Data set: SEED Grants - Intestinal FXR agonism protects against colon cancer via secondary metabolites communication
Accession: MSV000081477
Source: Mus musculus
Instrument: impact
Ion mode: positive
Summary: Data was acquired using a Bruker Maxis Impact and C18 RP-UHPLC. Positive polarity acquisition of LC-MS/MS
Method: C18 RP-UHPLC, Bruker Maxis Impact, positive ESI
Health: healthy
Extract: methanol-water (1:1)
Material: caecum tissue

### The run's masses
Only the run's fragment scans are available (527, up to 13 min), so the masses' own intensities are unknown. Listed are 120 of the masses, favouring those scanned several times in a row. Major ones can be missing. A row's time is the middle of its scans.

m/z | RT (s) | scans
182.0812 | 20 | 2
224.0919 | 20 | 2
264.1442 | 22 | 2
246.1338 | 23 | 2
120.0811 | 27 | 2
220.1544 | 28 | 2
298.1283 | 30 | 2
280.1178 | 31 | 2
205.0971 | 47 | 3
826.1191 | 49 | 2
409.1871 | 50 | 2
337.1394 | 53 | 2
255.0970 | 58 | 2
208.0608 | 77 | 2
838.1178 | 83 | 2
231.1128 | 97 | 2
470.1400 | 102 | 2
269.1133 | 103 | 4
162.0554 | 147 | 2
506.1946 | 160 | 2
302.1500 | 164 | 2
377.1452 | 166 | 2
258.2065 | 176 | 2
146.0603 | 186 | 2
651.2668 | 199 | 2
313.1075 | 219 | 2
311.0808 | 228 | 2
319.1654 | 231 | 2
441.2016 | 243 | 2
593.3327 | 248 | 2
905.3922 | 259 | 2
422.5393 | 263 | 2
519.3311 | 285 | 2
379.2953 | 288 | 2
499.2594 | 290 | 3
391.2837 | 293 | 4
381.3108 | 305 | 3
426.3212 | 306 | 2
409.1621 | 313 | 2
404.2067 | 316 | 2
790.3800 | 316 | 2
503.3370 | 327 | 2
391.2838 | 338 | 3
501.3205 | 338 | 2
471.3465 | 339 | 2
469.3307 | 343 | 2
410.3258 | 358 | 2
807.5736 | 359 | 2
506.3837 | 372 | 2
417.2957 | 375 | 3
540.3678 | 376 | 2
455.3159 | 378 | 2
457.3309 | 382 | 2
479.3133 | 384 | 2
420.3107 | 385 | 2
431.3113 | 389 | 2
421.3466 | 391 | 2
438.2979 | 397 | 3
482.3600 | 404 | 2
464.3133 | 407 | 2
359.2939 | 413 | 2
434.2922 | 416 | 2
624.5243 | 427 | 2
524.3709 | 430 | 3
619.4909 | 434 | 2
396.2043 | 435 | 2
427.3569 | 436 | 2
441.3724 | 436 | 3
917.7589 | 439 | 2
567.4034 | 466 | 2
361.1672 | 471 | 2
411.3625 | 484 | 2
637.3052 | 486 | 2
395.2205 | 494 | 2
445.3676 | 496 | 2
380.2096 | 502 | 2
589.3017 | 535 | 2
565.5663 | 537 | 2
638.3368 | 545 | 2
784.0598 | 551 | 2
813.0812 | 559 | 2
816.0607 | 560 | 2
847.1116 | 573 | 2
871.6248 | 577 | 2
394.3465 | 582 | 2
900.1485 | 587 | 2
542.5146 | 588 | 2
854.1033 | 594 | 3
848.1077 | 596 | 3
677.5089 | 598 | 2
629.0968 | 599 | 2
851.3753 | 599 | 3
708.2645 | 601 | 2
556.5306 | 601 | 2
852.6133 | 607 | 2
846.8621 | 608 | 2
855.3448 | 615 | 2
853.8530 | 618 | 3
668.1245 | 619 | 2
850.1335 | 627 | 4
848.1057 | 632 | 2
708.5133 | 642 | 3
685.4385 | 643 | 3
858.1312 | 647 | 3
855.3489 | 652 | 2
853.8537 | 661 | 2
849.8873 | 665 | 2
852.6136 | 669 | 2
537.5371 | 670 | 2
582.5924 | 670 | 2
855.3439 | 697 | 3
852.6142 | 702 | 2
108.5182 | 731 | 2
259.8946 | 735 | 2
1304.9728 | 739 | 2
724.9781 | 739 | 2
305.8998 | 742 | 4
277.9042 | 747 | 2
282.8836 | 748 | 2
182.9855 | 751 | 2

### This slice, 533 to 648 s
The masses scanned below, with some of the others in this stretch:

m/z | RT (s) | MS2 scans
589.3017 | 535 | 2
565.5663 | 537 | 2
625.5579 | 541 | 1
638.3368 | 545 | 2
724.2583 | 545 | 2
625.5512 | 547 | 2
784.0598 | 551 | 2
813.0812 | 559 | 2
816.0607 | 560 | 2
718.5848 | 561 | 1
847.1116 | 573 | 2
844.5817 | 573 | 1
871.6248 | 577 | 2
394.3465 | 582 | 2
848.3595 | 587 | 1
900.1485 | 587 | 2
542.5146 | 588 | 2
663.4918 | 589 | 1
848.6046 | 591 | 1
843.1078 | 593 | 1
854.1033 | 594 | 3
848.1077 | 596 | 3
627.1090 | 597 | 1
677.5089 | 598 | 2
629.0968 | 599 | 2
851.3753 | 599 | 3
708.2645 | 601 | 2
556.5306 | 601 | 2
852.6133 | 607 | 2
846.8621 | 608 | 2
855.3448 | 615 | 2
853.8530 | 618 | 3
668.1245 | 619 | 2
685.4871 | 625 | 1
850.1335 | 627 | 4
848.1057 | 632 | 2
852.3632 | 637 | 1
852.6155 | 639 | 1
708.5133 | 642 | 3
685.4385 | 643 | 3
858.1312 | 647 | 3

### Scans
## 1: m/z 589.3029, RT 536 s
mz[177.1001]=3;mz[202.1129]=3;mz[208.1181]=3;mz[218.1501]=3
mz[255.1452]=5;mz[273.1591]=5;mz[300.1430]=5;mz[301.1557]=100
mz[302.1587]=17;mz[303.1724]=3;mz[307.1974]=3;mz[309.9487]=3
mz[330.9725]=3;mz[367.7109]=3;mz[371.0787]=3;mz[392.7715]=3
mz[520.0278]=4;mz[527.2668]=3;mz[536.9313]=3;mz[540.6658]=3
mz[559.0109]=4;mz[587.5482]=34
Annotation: Ion C33H41N4O6+, likely [M+H]+ of C33H40N4O6; structure open. Likely class: Tetrapyrroles and derivatives.
Peaks: m/z 301.1557 C17H21N2O3+; m/z 273.1591 C16H21N2O2+; m/z 255.1452 C11H19N4O3+

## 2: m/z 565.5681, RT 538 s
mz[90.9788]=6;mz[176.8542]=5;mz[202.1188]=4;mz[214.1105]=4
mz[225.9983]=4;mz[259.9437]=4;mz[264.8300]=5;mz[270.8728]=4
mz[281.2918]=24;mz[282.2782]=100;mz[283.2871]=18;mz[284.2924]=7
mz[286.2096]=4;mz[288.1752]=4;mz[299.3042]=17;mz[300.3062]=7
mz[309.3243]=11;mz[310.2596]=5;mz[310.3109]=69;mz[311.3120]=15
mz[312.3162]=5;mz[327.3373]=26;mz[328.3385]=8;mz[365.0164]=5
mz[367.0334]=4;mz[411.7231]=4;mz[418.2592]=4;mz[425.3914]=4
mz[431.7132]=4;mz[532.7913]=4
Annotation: Likely N-[2-(hexadecanoylamino)ethyl]octadecanamide, CCCCCCCCCCCCCCCCCC(=O)NCCNC(=O)CCCCCCCCCCCCCCC or a close isomer (C36H72N2O2, [M+H]+). This scan alone may not settle the call.
Peaks: m/z 327.3373 C20H43N2O+; m/z 310.3109 C20H40NO+; m/z 282.2782 C18H36NO+

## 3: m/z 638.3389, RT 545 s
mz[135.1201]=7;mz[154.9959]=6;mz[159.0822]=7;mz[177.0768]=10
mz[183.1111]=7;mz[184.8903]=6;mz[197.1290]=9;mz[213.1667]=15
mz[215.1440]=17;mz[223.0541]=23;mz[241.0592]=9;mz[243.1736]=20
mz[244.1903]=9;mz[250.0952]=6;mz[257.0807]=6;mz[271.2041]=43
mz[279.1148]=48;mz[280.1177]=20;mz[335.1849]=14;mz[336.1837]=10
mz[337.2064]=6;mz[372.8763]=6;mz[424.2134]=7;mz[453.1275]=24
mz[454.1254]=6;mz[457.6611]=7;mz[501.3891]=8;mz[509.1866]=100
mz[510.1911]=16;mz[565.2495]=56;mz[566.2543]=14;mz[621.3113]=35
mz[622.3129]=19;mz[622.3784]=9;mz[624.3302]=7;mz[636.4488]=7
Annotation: Ion formula probably C33H54NO7P2+. This scan alone may not settle the call.
Peaks: m/z 621.3113 C33H51O7P2+ (loss of NH3); m/z 565.2495 C29H43O7P2+ (loss of C4H11N); m/z 509.1866 C25H35O7P2+ (loss of C8H19N); m/z 337.2064 C16H35O3P2+; m/z 279.1148 C15H20O3P+; m/z 257.0807 C15H13O4+; m/z 244.1903 C13H26NO3+; m/z 243.1736 C17H23O+; m/z 215.1440 C15H19O+
Possible structures for C33H50O7P2 [M+NH4]+ (probability): CC(C)(C)c1ccc(OP2OCC3(CO2)COP(=O)(Oc2ccc(C(C)(C)C)cc2C(C)(C)C)OC3)c(C(C)(C)C)c1 0.10; not listed 0.90

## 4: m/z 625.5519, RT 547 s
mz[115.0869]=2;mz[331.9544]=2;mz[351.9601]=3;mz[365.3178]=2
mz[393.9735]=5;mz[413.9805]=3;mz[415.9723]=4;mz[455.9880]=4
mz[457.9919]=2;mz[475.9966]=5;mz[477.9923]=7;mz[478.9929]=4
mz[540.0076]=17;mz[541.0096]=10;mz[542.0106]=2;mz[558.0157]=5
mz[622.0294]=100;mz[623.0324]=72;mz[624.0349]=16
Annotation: Ion formula C37H73N2O5+; adduct and structure open. Some main peaks are unassigned, so the spectrum may be mixed.

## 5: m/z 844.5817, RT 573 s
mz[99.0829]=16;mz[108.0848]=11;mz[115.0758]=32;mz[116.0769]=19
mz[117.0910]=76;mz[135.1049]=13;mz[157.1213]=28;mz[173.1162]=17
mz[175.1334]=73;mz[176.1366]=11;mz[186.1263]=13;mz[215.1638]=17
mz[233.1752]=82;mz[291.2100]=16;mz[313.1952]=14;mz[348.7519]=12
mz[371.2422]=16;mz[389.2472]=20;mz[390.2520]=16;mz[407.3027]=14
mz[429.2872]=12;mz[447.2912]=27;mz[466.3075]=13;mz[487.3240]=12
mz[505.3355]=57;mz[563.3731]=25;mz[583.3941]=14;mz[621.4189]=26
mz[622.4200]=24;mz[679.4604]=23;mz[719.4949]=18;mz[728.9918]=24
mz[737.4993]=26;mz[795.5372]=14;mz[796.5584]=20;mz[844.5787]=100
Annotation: By mass alone: 117.0910 C6H13O2+, 115.0758 C6H11O2+.

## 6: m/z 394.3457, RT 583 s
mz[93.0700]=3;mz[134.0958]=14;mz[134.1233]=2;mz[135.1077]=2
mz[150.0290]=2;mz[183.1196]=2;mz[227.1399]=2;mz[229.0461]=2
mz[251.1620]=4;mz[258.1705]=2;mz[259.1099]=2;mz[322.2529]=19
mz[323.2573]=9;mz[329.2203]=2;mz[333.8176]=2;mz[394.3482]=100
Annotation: Likely DODPA, CC(C)(C)CC(C)(C)c1ccc(Nc2ccc(C(C)(C)CC(C)(C)C)cc2)cc1 or a close isomer (C28H43N, [M+H]+). This scan alone may not settle the call.
Peaks: m/z 394.3482 precursor; m/z 322.2529 C23H32N+ (loss of C5H12); m/z 134.0958 C9H12N+; m/z 93.0700 C7H9+
Possible structures for C28H43N [M+H]+ (probability): DODPA, CC(C)(C)CC(C)(C)c1ccc(Nc2ccc(C(C)(C)CC(C)(C)C)cc2)cc1 0.43; CCCCCC(C)(C)c1ccc(Nc2ccc(C(C)(C)CCCCC)cc2)cc1 0.09; CCCC(C)C(C)(C)c1ccc(Nc2ccc(C(C)(C)C(C)CCC)cc2)cc1 0.03; not listed 0.45

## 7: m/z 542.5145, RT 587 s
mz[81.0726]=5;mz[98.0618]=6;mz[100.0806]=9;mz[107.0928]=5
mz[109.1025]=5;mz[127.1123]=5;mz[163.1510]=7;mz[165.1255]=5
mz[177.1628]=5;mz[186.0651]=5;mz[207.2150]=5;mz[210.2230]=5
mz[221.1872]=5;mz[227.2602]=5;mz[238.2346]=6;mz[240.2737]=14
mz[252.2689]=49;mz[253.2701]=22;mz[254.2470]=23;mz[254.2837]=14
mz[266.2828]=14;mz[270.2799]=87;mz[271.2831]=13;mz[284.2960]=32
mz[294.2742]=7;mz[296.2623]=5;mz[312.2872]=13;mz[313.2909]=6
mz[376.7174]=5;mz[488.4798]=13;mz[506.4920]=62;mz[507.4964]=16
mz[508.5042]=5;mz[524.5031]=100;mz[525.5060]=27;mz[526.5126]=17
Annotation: Ion C33H68NO4+, likely [M+H]+ of C33H67NO4; structure open. Likely class: Sphingolipids.
Peaks: m/z 524.5031 C33H66NO3+ (loss of H2O); m/z 506.4920 C33H64NO2+ (loss of 2 H2O); m/z 284.2960 C18H38NO+; m/z 270.2799 C17H36NO+; m/z 254.2837 C17H36N+; m/z 254.2470 C16H32NO+; m/z 252.2689 C17H34N+; m/z 127.1123 C8H15O+

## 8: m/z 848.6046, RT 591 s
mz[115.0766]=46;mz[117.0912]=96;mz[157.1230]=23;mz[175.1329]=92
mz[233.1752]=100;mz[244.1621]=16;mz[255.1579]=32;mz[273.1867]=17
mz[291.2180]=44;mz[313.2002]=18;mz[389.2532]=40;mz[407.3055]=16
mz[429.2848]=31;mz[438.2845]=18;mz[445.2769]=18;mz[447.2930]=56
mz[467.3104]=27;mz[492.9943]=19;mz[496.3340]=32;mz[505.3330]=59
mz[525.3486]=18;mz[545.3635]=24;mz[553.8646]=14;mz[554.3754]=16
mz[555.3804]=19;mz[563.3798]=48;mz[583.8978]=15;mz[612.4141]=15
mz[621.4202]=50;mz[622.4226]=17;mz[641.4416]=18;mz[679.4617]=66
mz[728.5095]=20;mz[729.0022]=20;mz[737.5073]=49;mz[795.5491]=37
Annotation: By mass alone: 157.1230 C9H17O2+, 117.0912 C6H13O2+.

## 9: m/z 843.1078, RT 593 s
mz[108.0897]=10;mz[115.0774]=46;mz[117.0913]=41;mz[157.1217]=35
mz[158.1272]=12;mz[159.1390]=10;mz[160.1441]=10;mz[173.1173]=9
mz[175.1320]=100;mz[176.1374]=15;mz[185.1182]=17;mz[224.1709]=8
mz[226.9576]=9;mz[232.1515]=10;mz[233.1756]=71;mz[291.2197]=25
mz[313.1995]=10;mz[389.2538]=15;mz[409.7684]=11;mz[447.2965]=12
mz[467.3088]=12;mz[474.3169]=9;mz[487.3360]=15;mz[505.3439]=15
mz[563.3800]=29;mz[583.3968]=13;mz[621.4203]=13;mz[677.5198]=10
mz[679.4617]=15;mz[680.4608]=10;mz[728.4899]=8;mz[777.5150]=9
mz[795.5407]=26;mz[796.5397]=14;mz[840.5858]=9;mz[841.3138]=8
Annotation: By mass alone: 160.1441 C7H18N3O+, 117.0913 C6H13O2+.

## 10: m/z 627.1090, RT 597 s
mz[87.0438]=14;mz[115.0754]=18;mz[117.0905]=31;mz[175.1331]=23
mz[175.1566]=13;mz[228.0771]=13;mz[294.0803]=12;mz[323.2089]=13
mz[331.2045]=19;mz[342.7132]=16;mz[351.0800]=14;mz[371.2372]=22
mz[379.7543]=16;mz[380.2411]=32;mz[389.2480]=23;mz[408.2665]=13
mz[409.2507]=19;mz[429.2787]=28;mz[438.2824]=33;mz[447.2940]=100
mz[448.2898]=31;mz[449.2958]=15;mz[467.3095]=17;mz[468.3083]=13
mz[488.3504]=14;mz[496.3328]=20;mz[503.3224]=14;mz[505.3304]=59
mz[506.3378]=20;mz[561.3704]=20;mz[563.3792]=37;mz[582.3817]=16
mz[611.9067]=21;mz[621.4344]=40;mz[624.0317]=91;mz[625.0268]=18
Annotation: By mass alone: 115.0754 C6H11O2+, 87.0438 C4H7O2+.

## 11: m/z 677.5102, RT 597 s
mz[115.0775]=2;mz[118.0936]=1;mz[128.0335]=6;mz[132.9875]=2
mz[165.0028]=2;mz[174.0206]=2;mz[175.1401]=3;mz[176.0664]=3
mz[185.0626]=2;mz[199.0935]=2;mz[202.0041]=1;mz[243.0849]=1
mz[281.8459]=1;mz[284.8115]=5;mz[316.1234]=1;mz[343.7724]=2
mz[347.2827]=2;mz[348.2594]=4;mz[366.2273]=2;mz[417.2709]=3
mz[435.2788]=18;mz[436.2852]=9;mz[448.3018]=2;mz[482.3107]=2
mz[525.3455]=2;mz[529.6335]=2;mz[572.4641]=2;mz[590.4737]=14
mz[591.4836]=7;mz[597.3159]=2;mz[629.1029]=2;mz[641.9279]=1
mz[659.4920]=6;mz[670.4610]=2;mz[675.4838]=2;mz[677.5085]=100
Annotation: Ion formula probably C37H70N2NaO7+. This scan alone may not settle the call.

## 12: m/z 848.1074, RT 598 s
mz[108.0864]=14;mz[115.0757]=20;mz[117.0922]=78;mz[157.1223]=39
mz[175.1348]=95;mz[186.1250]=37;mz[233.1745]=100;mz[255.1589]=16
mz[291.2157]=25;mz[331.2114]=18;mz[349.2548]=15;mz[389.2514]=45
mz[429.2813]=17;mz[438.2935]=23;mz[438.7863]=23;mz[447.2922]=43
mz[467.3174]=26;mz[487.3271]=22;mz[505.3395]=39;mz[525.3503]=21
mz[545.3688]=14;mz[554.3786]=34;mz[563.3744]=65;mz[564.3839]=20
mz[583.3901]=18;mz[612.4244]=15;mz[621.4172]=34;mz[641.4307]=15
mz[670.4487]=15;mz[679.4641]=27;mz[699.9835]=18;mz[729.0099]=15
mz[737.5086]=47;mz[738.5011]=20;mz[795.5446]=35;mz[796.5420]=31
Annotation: By mass alone: 157.1223 C9H17O2+, 115.0757 C6H11O2+.

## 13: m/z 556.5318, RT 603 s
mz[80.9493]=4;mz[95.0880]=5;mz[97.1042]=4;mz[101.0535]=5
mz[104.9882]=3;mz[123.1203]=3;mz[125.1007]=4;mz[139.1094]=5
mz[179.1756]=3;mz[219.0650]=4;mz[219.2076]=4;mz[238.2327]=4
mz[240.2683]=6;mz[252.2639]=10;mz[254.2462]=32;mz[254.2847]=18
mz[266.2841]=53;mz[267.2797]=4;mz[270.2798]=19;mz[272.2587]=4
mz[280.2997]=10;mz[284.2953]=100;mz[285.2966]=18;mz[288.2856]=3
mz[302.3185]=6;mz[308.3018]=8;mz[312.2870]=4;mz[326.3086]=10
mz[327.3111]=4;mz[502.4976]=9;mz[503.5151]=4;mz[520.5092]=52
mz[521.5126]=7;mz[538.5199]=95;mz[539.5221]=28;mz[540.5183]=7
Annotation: Probably Cer 34:0;O3, C34H69NO4, as [M+H]+.
Peaks: m/z 538.5199 C34H68NO3+ (loss of H2O); m/z 520.5092 C34H66NO2+ (loss of 2 H2O); m/z 502.4976 C34H64NO+ (loss of 3 H2O); m/z 284.2953 C18H38NO+; m/z 280.2997 C19H38N+; m/z 270.2798 C17H36NO+; m/z 266.2841 C18H36N+; m/z 254.2847 C17H36N+; m/z 240.2683 C16H34N+

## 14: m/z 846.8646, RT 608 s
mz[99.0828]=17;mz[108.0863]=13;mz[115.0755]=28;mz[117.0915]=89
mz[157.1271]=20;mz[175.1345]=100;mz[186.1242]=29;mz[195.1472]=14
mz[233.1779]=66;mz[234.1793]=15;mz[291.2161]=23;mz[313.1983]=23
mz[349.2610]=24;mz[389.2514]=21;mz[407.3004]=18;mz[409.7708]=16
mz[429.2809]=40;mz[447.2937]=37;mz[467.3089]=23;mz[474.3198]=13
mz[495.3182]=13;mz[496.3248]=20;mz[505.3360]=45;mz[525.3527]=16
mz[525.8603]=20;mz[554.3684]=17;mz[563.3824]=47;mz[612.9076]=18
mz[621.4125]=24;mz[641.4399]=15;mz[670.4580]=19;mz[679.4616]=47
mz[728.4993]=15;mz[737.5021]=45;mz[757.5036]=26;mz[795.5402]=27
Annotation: By mass alone: 117.0915 C6H13O2+, 115.0755 C6H11O2+.

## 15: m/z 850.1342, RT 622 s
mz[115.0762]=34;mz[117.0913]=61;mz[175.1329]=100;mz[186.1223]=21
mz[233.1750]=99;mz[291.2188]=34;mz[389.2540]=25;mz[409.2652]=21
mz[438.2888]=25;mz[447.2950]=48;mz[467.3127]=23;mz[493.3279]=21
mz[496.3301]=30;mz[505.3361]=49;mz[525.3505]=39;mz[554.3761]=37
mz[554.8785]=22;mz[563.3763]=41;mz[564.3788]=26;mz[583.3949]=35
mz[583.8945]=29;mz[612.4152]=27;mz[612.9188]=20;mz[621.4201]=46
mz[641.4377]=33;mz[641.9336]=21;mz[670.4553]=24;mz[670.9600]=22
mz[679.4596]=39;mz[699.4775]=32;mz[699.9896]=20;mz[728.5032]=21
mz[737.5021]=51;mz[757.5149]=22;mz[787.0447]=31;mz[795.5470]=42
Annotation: By mass alone: 117.0913 C6H13O2+, 115.0762 C6H11O2+.

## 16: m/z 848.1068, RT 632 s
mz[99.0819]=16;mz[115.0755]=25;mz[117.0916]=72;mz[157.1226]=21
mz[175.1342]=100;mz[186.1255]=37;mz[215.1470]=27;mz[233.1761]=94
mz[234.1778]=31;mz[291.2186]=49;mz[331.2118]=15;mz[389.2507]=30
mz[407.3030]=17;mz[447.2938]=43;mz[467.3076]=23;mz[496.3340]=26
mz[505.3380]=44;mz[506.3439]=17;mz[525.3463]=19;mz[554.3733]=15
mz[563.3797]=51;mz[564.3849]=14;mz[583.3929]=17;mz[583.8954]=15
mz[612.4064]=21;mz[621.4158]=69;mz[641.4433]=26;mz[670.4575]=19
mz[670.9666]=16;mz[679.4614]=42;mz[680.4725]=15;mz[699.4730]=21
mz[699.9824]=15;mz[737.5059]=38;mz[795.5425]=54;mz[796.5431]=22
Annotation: By mass alone: 157.1226 C9H17O2+, 117.0916 C6H13O2+, 115.0755 C6H11O2+.

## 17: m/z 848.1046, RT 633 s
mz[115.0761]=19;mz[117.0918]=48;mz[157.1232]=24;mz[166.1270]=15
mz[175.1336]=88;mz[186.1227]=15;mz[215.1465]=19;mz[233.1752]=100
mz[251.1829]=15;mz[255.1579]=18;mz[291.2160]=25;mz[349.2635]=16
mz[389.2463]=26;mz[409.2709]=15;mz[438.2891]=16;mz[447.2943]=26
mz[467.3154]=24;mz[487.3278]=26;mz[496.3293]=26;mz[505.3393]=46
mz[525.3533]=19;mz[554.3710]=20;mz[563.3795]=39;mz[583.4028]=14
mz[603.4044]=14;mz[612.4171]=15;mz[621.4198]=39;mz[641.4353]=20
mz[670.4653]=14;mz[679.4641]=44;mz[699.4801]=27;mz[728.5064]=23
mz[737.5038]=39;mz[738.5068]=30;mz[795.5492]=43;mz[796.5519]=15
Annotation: By mass alone: 157.1232 C9H17O2+, 117.0918 C6H13O2+, 115.0761 C6H11O2+.

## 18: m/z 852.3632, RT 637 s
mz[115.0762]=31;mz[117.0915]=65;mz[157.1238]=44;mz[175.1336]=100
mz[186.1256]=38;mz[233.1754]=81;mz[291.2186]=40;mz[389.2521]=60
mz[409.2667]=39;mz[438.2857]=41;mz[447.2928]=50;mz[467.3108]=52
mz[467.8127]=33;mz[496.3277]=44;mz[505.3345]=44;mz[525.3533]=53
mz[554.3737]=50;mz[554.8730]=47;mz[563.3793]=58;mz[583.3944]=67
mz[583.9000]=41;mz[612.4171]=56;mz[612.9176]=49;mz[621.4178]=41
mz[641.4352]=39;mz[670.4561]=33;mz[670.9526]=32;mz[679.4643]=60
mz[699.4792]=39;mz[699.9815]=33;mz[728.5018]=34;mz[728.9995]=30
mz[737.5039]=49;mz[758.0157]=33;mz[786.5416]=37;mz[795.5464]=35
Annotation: By mass alone: 117.0915 C6H13O2+, 115.0762 C6H11O2+.

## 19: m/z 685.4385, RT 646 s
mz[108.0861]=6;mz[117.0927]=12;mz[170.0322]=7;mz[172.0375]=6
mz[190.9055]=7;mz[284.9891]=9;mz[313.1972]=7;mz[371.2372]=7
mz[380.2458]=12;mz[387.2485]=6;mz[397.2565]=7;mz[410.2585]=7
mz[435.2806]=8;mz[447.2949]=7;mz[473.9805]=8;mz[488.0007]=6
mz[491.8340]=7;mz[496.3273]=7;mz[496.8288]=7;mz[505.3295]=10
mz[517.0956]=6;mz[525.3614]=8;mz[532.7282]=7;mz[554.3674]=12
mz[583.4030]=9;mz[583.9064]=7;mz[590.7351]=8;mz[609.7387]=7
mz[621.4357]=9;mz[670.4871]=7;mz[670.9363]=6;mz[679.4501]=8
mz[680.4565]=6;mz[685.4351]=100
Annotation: Ion formula probably C42H63NaO4P+. This scan alone may not settle the call.

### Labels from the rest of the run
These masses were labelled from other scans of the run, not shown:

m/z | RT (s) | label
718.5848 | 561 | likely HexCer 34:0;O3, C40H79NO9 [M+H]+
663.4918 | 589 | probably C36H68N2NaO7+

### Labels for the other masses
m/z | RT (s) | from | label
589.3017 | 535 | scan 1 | probably C33H40N4O6 [M+H]+
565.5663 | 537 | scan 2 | likely N-[2-(hexadecanoylamino)ethyl]octadecanamide or an isomer, C36H72N2O2 [M+H]+, usually a lab contaminant
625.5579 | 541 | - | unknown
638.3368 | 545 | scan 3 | tentatively C33H54NO7P2+
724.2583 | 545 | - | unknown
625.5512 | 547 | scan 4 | probably C37H73N2O5+ (the spectrum may be mixed)
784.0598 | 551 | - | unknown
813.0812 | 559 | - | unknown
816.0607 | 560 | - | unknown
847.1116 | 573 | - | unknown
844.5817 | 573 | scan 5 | unknown
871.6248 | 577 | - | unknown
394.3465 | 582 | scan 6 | likely DODPA or an isomer, C28H43N [M+H]+, usually a lab contaminant
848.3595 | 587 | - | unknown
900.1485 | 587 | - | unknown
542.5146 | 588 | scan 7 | probably C33H67NO4 [M+H]+
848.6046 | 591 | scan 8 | unknown
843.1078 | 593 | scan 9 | unknown
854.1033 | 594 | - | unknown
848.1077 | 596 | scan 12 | unknown
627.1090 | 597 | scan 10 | unknown
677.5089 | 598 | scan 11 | tentatively C37H70N2NaO7+
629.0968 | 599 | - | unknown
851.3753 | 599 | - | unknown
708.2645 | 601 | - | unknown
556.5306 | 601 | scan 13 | likely Cer 34:0;O3, C34H69NO4 [M+H]+
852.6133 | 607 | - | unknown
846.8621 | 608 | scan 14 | unknown
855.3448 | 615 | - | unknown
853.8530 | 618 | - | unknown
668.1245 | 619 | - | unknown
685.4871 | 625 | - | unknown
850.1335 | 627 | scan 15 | unknown
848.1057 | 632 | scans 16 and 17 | unknown
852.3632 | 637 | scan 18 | unknown
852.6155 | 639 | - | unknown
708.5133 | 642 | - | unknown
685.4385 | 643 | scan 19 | tentatively C42H63NaO4P+
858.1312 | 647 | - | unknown